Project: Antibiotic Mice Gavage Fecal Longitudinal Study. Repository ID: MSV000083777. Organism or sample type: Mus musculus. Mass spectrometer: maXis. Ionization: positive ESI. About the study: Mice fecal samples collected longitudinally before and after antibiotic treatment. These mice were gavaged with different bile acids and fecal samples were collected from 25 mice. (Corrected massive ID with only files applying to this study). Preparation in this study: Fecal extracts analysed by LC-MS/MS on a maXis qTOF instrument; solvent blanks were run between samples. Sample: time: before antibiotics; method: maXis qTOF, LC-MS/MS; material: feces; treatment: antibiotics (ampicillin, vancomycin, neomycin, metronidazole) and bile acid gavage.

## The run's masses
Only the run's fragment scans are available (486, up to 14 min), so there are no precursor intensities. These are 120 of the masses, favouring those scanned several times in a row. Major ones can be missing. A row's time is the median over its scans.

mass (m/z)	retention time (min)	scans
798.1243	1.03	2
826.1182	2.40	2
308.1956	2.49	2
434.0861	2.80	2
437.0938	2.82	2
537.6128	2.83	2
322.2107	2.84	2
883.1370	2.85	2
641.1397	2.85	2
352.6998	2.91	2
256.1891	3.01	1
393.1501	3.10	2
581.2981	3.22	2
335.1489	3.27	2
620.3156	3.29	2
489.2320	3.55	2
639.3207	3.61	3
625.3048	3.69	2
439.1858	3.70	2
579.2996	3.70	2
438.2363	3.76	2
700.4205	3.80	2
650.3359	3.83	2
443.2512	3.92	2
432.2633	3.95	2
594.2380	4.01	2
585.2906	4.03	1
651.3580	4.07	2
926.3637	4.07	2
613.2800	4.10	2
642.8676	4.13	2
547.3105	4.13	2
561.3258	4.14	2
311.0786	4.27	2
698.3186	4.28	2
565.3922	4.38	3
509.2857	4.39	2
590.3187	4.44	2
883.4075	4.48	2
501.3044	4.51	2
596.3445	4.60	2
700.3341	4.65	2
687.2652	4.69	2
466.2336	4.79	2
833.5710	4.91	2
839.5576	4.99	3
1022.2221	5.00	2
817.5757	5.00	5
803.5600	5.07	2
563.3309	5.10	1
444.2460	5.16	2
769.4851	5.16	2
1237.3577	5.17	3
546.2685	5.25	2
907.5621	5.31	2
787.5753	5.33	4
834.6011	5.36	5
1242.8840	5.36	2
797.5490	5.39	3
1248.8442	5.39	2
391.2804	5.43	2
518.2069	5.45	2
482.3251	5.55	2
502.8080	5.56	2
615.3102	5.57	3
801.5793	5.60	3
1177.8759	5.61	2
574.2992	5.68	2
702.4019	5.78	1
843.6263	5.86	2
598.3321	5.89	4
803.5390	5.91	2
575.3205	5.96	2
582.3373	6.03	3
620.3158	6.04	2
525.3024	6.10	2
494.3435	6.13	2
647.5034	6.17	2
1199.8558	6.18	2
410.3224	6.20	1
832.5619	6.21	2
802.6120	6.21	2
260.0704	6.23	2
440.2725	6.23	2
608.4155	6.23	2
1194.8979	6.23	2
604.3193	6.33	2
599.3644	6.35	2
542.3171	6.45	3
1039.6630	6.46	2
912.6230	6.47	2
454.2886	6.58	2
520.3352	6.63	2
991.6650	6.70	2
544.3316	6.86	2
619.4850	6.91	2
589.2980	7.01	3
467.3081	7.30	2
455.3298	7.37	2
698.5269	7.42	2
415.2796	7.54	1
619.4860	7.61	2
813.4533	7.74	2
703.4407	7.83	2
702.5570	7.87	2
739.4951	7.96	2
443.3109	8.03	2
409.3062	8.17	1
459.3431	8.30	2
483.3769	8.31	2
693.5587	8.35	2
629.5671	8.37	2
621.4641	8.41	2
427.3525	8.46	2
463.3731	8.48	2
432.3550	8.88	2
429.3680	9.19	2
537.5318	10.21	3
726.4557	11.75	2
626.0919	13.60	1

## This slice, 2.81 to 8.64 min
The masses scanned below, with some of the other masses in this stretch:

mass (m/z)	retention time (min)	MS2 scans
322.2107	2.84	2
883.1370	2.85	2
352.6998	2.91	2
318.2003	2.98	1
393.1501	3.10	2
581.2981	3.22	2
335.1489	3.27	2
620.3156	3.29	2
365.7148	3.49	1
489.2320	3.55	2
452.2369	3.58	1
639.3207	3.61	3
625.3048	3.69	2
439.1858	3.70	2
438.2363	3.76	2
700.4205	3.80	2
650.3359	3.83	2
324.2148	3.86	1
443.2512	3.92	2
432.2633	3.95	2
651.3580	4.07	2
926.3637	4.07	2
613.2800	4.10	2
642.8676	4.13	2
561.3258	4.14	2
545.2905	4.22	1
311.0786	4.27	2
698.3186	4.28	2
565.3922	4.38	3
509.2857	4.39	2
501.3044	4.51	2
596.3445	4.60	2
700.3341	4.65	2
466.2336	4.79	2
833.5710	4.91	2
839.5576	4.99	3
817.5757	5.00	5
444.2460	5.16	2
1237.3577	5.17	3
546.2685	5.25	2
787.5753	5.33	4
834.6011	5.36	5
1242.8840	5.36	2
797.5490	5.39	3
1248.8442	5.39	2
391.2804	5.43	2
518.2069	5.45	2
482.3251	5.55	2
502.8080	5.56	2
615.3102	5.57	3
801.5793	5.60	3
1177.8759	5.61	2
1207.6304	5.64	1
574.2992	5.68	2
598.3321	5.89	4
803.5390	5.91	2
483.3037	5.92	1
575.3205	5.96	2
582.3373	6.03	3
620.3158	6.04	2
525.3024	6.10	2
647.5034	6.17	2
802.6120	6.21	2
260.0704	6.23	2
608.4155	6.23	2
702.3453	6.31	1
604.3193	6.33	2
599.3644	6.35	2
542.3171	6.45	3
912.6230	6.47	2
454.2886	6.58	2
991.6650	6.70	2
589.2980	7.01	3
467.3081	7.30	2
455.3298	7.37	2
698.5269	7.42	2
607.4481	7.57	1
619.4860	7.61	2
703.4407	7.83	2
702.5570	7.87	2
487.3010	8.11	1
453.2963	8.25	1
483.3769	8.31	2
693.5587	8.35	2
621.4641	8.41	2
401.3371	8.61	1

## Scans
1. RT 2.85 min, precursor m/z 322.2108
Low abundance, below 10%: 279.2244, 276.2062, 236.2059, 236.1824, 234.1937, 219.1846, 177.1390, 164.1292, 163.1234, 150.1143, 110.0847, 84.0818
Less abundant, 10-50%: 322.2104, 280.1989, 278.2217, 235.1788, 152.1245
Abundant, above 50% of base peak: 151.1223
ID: Neutral losses: CO2 to 278.2217. Small ions: 151.1223 C9H15N2+. Ranked ion formulas (unconfirmed): C17H28N3O3+, score 0.48. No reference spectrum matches.

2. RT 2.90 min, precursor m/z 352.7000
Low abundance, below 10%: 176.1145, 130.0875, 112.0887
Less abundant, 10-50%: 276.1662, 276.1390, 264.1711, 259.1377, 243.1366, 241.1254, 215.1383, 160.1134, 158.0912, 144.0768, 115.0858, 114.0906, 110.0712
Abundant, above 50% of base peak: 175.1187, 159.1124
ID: Small ions: 115.0858 C5H11N2O+. No confident formula. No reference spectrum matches.

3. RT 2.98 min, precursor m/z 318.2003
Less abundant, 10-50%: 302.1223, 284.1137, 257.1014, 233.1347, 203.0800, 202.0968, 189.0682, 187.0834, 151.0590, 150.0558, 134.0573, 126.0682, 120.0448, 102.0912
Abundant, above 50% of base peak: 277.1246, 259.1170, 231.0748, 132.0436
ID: No confident formula. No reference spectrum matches.

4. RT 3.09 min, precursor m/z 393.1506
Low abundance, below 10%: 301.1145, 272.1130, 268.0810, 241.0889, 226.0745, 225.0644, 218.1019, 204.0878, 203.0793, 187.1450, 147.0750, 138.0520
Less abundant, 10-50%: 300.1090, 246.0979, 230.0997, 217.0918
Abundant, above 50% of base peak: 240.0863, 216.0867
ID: Tentatively COC(=O)NC(C(=O)OC)C(O)Cc1c(C)nc2n(C)c3nc[nH]c3c(=O)n12 (C16H20N6O6, [M+H]+).
Assigned peaks:
- 300.1090: C14H14N5O3+ (loss of C2H7NO3)
- 230.0997: C8H14N4O4+•
- 218.1019: C9H16NO5+
- 204.0878: C9H10N5O+
Chance of each structure for C16H20N6O6 [M+H]+:
- COC(=O)NC(C(=O)OC)C(O)Cc1c(C)nc2n(C)c3nc[nH]c3c(=O)n12 63%
- COC(=O)NC(CC(O)c1c(C)nc2n(C)c3nc[nH]c3c(=O)n12)C(=O)OC (in silico) 3%
- something else 34%

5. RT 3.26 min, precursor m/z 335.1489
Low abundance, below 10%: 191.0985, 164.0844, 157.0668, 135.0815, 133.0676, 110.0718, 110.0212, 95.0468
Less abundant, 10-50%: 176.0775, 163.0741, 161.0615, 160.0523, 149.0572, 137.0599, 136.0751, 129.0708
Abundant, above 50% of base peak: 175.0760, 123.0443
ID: Likely formula C18H22O6 ([M+H]+, ion C18H23O6+). A better scan would help confirm this.
Assigned peaks:
- 175.0760: C11H11O2+
- 163.0741: C10H11O2+
- 160.0523: C10H8O2+•
- 137.0599: C8H9O2+
- 123.0443: C7H7O2+

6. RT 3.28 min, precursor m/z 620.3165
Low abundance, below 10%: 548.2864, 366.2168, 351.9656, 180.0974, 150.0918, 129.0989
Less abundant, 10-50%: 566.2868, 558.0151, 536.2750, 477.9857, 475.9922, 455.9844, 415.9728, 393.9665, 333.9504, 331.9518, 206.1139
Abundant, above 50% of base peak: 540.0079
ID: Neutral losses: 3 H2O to 566.2868. Small ions: 150.0918 C9H12NO+. No confident formula. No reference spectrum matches.

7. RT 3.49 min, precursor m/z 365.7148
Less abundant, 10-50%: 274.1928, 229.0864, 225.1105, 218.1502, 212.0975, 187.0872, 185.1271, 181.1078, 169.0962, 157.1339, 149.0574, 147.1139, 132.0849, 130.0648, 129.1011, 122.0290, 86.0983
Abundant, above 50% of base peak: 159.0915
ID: Small ions: 159.0915 C10H11N2+, 157.1339 C8H17N2O+, 130.0648 C9H8N+. No confident formula. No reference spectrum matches.

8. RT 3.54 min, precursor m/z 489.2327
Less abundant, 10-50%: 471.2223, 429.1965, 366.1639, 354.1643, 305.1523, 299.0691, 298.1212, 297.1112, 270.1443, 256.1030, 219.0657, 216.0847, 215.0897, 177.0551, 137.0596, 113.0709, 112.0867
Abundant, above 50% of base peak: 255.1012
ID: Neutral losses: H2O to 471.2223. Small ions: 113.0709 C5H9N2O+. No confident formula. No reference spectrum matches.

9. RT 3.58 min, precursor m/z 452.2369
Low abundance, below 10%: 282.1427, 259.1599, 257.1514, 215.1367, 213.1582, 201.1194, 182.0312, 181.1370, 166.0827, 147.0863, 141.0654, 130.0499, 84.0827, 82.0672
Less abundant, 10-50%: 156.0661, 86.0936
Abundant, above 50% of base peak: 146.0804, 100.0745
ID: Likely formula C22H33N3O7 ([M+H]+, ion C22H34N3O7+). Likely class: Carboxylic acids and derivatives.
Assigned peaks:
- 282.1427: C13H20N3O4+
- 213.1582: C11H21N2O2+
- 166.0827: C4H12N3O4+
- 156.0661: C7H10NO3+
- 146.0804: C6H12NO3+
- 141.0654: C6H9N2O2+
- 130.0499: C5H8NO3+
- 100.0745: C5H10NO+

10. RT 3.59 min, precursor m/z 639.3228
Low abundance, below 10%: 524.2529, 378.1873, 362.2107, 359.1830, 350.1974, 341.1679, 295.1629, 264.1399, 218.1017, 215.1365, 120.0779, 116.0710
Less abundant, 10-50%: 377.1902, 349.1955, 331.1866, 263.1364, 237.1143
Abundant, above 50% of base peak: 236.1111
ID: Likely formula C30H46N4O11 ([M+H]+, ion C30H47N4O11+). Likely class: Carboxylic acids and derivatives.
Assigned peaks:
- 378.1873: C15H28N3O8+
- 377.1902: C16H29N2O8+
- 331.1866: C15H27N2O6+
- 218.1017: C9H16NO5+
- 116.0710: C5H10NO2+
Chance of each structure for C30H46N4O11 [M+H]+:
- CC(C)CC(NC(=O)C(NCC(=O)C(O)C(O)C(O)CO)C(C)O)C(=O)NC(Cc1ccccc1)C(=O)N1CCCC1C(=O)O (in silico) 9%
- CCC(C)C(NC(=O)C(NCC(=O)C(O)C(O)C(O)CO)C(C)O)C(=O)NC(Cc1ccccc1)C(=O)N1CCCC1C(=O)O (in silico) 9%
- something else 82%

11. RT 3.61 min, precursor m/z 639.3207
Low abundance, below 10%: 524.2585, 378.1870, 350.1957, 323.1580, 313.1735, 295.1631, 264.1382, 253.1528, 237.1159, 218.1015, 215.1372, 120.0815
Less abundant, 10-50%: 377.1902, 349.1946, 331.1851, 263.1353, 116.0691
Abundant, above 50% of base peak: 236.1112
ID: Likely formula C30H46N4O11 ([M+H]+, ion C30H47N4O11+). Likely class: Carboxylic acids and derivatives.
Assigned peaks:
- 524.2585: C25H38N3O9+
- 378.1870: C15H28N3O8+
- 377.1902: C16H29N2O8+
- 331.1851: C15H27N2O6+
- 263.1353: C9H19N4O5+
- 218.1015: C9H16NO5+
- 120.0815: C8H10N+
Chance of each structure for C30H46N4O11 [M+H]+:
- CC(C)CC(NC(=O)C(NCC(=O)C(O)C(O)C(O)CO)C(C)O)C(=O)NC(Cc1ccccc1)C(=O)N1CCCC1C(=O)O (in silico) 9%
- CCC(C)C(NC(=O)C(NCC(=O)C(O)C(O)C(O)CO)C(C)O)C(=O)NC(Cc1ccccc1)C(=O)N1CCCC1C(=O)O (in silico) 9%
- something else 82%

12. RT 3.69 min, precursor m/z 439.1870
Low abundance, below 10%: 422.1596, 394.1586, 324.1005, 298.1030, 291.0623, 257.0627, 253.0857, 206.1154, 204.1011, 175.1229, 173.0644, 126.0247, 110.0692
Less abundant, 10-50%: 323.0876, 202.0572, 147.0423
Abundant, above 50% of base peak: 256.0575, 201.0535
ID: Likely formula C24H26N2O6 ([M+H]+, ion C24H27N2O6+).

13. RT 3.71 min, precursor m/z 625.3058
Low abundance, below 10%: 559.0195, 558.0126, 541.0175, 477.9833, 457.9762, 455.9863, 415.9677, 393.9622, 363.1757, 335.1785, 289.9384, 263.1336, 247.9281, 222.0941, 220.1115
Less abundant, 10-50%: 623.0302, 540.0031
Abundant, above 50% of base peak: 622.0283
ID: Likely formula C29H44N4O11 ([M+H]+, ion C29H45N4O11+). Some main peaks are unassigned, so the spectrum may be mixed.

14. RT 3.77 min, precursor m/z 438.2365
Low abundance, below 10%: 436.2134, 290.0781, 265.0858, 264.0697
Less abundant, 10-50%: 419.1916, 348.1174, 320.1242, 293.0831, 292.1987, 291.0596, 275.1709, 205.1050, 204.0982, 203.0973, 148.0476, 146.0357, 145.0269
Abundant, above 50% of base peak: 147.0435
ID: Likely Dicoumaroyl Spermidine, O=C(C=Cc1ccc(O)cc1)NCCCCNCCCNC(=O)C=Cc1ccc(O)cc1 (C25H31N3O4, [M+H]+). A better scan would help confirm this.
Assigned peaks:
- 265.0858: C17H13O3+
- 204.0982: C7H14N3O4+
- 147.0435: C9H7O2+ coumaroyl acylium
Chance of each structure for C25H31N3O4 [M+H]+:
- Dicoumaroyl Spermidine, O=C(C=Cc1ccc(O)cc1)NCCCCNCCCNC(=O)C=Cc1ccc(O)cc1 72%
- something else 28%

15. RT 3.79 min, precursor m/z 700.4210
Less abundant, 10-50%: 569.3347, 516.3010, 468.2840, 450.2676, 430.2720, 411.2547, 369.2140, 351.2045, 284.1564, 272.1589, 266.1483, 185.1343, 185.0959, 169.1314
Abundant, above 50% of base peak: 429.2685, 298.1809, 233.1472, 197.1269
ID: Ion formula probably C32H58N7O10+.
Assigned peaks:
- 411.2547: C15H35N6O7+
- 298.1809: C19H24NO2+
- 284.1564: C8H22N5O6+
- 185.0959: C13H13O+

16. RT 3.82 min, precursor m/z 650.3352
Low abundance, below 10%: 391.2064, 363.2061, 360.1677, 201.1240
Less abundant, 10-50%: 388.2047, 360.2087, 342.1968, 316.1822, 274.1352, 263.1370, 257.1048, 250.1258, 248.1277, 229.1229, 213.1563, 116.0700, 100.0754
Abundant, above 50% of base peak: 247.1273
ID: Likely formula C31H47N5O10 ([M+H]+, ion C31H48N5O10+).
Assigned peaks:
- 391.2064: C17H31N2O8+
- 363.2061: C23H27N2O2+
- 360.2087: C11H30N5O8+
- 257.1048: C15H15NO3+•
- 229.1229: C15H17O2+
- 201.1240: C9H17N2O3+
- 116.0700: C5H10NO2+
- 100.0754: C5H10NO+

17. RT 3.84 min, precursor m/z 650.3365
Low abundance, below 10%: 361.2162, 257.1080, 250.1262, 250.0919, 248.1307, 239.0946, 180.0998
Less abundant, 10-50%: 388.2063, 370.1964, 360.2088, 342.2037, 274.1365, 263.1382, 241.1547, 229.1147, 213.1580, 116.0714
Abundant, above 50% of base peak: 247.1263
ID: Likely formula C31H47N5O10 ([M+H]+, ion C31H48N5O10+). Likely class: Carboxylic acids and derivatives.
Assigned peaks:
- 388.2063: C17H30N3O7+
- 370.1964: C17H28N3O6+
- 361.2162: C25H29O2+
- 360.2088: C11H30N5O8+
- 274.1365: C6H20N5O7+
- 263.1382: C14H19N2O3+
- 241.1547: C12H21N2O3+
- 229.1147: C5H17N4O6+
- 116.0714: C5H10NO2+

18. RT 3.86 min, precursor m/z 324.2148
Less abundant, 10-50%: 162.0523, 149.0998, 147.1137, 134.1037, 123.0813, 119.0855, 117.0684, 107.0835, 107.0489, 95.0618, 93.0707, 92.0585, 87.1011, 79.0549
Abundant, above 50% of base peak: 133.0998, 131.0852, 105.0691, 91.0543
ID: Composition C18H30NO4+; not identified further. A better scan would help confirm this.
Assigned peaks:
- 131.0852: C10H11+
- 119.0855: C9H11+
- 107.0489: C7H7O+
- 105.0691: C8H9+
- 93.0707: C7H9+
- 91.0543: C7H7+
- 79.0549: C6H7+

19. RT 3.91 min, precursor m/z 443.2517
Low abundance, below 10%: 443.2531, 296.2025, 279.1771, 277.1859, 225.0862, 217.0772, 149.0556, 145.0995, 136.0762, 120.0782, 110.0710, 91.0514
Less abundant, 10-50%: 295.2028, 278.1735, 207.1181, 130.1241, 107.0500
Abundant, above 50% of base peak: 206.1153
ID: Likely formula C25H34N2O5 ([M+H]+, ion C25H35N2O5+). A better scan would help confirm this.
Assigned peaks:
- 443.2531: precursor
- 295.2028: C16H27N2O3+
- 278.1735: C16H24NO3+
Chance of each structure for C25H34N2O5 [M+H]+:
- O=C(CCc1ccc(O)cc1)NCCCN(CCCCO)C(=O)CCc1ccc(O)cc1 (in silico) 13%
- something else 87%

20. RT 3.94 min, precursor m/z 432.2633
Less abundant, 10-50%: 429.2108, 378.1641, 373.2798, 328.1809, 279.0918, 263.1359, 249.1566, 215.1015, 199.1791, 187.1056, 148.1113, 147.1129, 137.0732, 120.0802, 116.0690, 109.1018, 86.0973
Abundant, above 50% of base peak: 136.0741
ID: Small ions: 148.1113 C10H14N+, 120.0802 C8H10N+, 109.1018 C8H13+, 86.0973 C5H12N+. No confident formula. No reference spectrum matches.

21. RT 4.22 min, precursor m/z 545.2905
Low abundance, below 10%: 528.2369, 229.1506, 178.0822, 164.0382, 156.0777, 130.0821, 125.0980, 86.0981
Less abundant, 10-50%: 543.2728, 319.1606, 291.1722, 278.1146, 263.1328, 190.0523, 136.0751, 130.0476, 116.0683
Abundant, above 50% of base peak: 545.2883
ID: No confident formula. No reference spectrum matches.

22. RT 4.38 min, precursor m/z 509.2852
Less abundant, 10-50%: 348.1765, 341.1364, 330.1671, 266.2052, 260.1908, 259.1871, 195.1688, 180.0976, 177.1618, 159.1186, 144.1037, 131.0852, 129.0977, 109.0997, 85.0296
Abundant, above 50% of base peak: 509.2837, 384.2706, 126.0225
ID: Small ions: 131.0852 C10H11+. No confident formula. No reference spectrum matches.

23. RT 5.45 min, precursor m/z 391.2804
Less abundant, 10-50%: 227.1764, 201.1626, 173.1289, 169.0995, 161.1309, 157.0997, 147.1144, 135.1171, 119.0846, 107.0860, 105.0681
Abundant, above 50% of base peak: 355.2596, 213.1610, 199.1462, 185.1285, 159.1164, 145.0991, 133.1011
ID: Neutral losses: 2 H2O to 355.2596. Small ions: 159.1164 C12H15+, 135.1171 C10H15+, 133.1011 C10H13+, 119.0846 C9H11+, 107.0860 C8H11+. No confident formula. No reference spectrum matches.

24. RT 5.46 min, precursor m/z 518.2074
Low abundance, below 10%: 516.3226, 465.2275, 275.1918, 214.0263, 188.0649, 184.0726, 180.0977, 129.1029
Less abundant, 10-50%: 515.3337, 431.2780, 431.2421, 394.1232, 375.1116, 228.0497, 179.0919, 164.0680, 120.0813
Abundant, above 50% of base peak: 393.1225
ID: Small ions: 129.1029 C6H13N2O+, 120.0813 C8H10N+. No confident formula. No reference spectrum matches.

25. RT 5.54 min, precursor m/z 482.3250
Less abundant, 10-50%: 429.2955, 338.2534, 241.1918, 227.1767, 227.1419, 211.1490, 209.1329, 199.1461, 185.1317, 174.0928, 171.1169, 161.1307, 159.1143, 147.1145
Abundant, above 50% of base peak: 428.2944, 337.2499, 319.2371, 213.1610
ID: Neutral losses: 3 H2O to 428.2944. Small ions: 171.1169 C13H15+. No confident formula. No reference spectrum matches.

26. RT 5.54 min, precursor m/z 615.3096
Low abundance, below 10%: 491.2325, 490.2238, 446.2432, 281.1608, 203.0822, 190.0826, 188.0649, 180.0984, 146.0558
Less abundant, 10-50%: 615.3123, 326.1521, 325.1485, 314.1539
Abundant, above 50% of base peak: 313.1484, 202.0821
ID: Likely Urobilinogen, CCC1=C(C)C(Cc2[nH]c(Cc3[nH]c(CC4NC(=O)C(C)=C4CC)c(C)c3CCC(=O)O)c(CCC(=O)O)c2C)NC1=O (C33H44N4O6, [M+Na]+). Likely class: Tetrapyrroles and derivatives.
Assigned peaks:
- 615.3123: precursor
- 490.2238: C29H32NO6+
- 202.0821: C7H12N3O4+
- 146.0558: C4H8N3O3+
Chance of each structure for C33H44N4O6 [M+Na]+:
- Urobilinogen, CCC1=C(C)C(Cc2[nH]c(Cc3[nH]c(CC4NC(=O)C(C)=C4CC)c(C)c3CCC(=O)O)c(CCC(=O)O)c2C)NC1=O 72%
- CCC1=C(C)C(Cc2[nH]c(Cc3[nH]c(CC4NC(=O)C(CC)=C4C)c(C)c3CCC(=O)O)c(CCC(=O)O)c2C)NC1=O 8%
- something else 20%

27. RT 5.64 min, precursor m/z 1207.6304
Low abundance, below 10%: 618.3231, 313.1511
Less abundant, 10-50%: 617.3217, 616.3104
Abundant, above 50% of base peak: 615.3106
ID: Elutes with scan 26, and together they fit one molecule, C33H44N4O6, as [M+Na]+ there and [2M+Na]+ here. The ion is then C66H88N8NaO12+.

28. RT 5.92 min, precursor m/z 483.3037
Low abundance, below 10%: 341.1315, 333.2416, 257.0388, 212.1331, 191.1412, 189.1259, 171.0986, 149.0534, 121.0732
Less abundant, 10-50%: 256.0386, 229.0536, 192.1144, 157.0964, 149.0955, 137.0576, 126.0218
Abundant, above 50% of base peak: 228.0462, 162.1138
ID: No confident formula. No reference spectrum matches.

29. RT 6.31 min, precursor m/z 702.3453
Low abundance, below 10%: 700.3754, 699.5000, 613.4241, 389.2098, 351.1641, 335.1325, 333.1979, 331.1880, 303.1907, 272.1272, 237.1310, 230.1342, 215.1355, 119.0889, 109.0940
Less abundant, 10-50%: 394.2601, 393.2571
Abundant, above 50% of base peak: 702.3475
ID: No confident formula. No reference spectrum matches.

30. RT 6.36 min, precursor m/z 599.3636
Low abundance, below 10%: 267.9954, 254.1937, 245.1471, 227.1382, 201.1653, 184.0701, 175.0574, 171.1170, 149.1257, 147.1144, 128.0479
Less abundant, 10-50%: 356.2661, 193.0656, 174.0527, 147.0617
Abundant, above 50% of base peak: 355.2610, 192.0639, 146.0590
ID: Likely formula C34H47NO7 ([M+NH4]+, ion C34H51N2O7+). Likely class: Steroids and steroid derivatives.
Assigned peaks:
- 355.2610: C24H35O2+
- 227.1382: C11H19N2O3+
- 171.1170: C13H15+
- 146.0590: C9H8NO+
Chance of each structure for C34H47NO7 [M+NH4]+:
- CC(CCC(=O)O)C1CCC2C3C(O)CC4CC(OC(=O)CC5C(=O)Nc6ccccc65)CCC4(C)C3CC(O)C12C (in silico) 15%
- something else 85%

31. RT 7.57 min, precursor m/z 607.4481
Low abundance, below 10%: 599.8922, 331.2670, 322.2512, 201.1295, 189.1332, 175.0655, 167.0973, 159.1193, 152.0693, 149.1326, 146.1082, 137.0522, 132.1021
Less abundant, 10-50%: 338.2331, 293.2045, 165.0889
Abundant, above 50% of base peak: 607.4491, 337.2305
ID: Small ions: 149.1326 C11H17+, 132.1021 C6H14NO2+. No confident formula. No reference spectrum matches.

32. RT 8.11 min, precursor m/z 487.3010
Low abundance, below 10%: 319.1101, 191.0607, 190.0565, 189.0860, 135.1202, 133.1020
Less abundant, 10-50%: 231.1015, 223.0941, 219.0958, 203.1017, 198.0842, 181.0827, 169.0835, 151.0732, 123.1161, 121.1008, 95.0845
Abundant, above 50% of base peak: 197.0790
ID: Ion formula probably C27H44NaO6+.
Assigned peaks:
- 231.1015: C14H15O3+
- 223.0941: C10H16NaO4+
- 197.0790: C8H14NaO4+
- 181.0827: C8H14NaO3+
- 169.0835: C7H14NaO3+
- 151.0732: C7H12NaO2+
- 123.1161: C9H15+
- 121.1008: C9H13+
- 95.0845: C7H11+

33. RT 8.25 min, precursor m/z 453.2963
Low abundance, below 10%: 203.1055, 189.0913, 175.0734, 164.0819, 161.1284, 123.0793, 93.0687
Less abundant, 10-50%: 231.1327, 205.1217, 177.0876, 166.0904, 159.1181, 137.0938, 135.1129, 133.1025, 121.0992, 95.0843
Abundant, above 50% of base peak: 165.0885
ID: No confident formula. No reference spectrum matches.

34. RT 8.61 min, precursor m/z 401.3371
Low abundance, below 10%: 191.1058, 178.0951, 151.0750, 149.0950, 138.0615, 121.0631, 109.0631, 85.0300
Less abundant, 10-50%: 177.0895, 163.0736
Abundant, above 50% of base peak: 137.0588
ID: Ranked ion formulas (unconfirmed): C22H45N2O4+, score 0.38. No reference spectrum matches.

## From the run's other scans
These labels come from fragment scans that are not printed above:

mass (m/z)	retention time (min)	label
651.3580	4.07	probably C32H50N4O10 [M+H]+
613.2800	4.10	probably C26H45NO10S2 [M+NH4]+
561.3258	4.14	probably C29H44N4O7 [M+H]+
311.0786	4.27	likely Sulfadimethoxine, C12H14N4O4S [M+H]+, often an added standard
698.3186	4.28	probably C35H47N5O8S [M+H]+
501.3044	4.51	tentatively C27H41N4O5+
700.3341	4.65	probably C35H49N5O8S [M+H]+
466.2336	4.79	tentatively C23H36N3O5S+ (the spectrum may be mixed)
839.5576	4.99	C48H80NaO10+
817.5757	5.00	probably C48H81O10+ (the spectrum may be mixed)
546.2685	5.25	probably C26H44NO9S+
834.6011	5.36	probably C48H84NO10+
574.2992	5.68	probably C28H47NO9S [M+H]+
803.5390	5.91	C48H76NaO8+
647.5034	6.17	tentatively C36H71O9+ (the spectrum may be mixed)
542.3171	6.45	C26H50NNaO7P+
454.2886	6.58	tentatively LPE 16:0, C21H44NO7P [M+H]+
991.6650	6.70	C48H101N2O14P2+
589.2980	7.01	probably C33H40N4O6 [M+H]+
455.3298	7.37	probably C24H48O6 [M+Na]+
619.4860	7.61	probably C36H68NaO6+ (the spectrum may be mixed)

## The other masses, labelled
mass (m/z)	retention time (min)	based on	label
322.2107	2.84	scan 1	no label
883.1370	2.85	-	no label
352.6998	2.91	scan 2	no label
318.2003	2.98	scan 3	no label
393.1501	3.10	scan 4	tentatively COC(=O)NC(C(=O)OC)C(O)Cc1c(C)nc2n(C)c3nc[nH]c3c(=O)n12, C16H20N6O6 [M+H]+
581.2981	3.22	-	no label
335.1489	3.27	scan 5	probably C18H22O6 [M+H]+
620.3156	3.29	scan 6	no label
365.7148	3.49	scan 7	no label
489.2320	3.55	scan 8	no label
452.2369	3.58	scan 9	probably C22H33N3O7 [M+H]+
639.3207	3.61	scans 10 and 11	probably C30H46N4O11 [M+H]+
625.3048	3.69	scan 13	probably C29H44N4O11 [M+H]+ (the spectrum may be mixed)
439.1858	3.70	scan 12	probably C24H26N2O6 [M+H]+
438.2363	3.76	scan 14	likely Dicoumaroyl Spermidine, C25H31N3O4 [M+H]+
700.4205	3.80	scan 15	tentatively C32H58N7O10+
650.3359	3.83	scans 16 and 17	probably C31H47N5O10 [M+H]+
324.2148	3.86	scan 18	probably C18H30NO4+
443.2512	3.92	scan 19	probably C25H34N2O5 [M+H]+
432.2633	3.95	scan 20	no label
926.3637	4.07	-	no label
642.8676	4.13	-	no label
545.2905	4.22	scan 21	no label
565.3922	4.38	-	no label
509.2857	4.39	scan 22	no label
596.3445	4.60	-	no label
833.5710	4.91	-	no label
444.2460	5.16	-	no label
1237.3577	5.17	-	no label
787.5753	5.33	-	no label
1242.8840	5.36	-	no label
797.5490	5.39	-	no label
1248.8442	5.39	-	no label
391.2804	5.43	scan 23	no label
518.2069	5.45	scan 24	no label
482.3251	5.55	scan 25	no label
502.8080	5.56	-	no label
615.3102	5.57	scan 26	likely Urobilinogen, C33H44N4O6 [M+Na]+
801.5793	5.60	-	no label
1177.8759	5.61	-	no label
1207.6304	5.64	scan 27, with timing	probably [2M+Na]+ of the molecule that gives 615.3102 (likely Urobilinogen)
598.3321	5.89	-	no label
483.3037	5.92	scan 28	no label
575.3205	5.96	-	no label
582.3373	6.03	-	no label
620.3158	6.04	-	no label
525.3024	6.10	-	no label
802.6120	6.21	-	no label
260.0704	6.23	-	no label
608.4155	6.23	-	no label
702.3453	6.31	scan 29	no label
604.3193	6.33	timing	probably [M+Na]+ of the molecule that gives 599.3644 (C34H47NO7)
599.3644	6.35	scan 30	probably C34H47NO7 [M+NH4]+
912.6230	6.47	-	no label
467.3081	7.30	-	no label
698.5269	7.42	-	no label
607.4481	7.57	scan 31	no label
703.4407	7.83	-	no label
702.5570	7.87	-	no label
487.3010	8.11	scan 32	tentatively C27H44NaO6+
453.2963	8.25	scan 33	no label
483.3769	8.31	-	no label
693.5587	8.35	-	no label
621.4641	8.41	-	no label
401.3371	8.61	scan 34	no label

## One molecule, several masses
- At 5.57 min, 2 masses probably come from one molecule, likely Urobilinogen (C33H44N4O6): 615.3102 [M+Na]+ and 1207.6304 [2M+Na]+.
- At 6.35 min, 2 masses probably come from one molecule, C34H47NO7: 599.3644 [M+NH4]+ and 604.3193 [M+Na]+.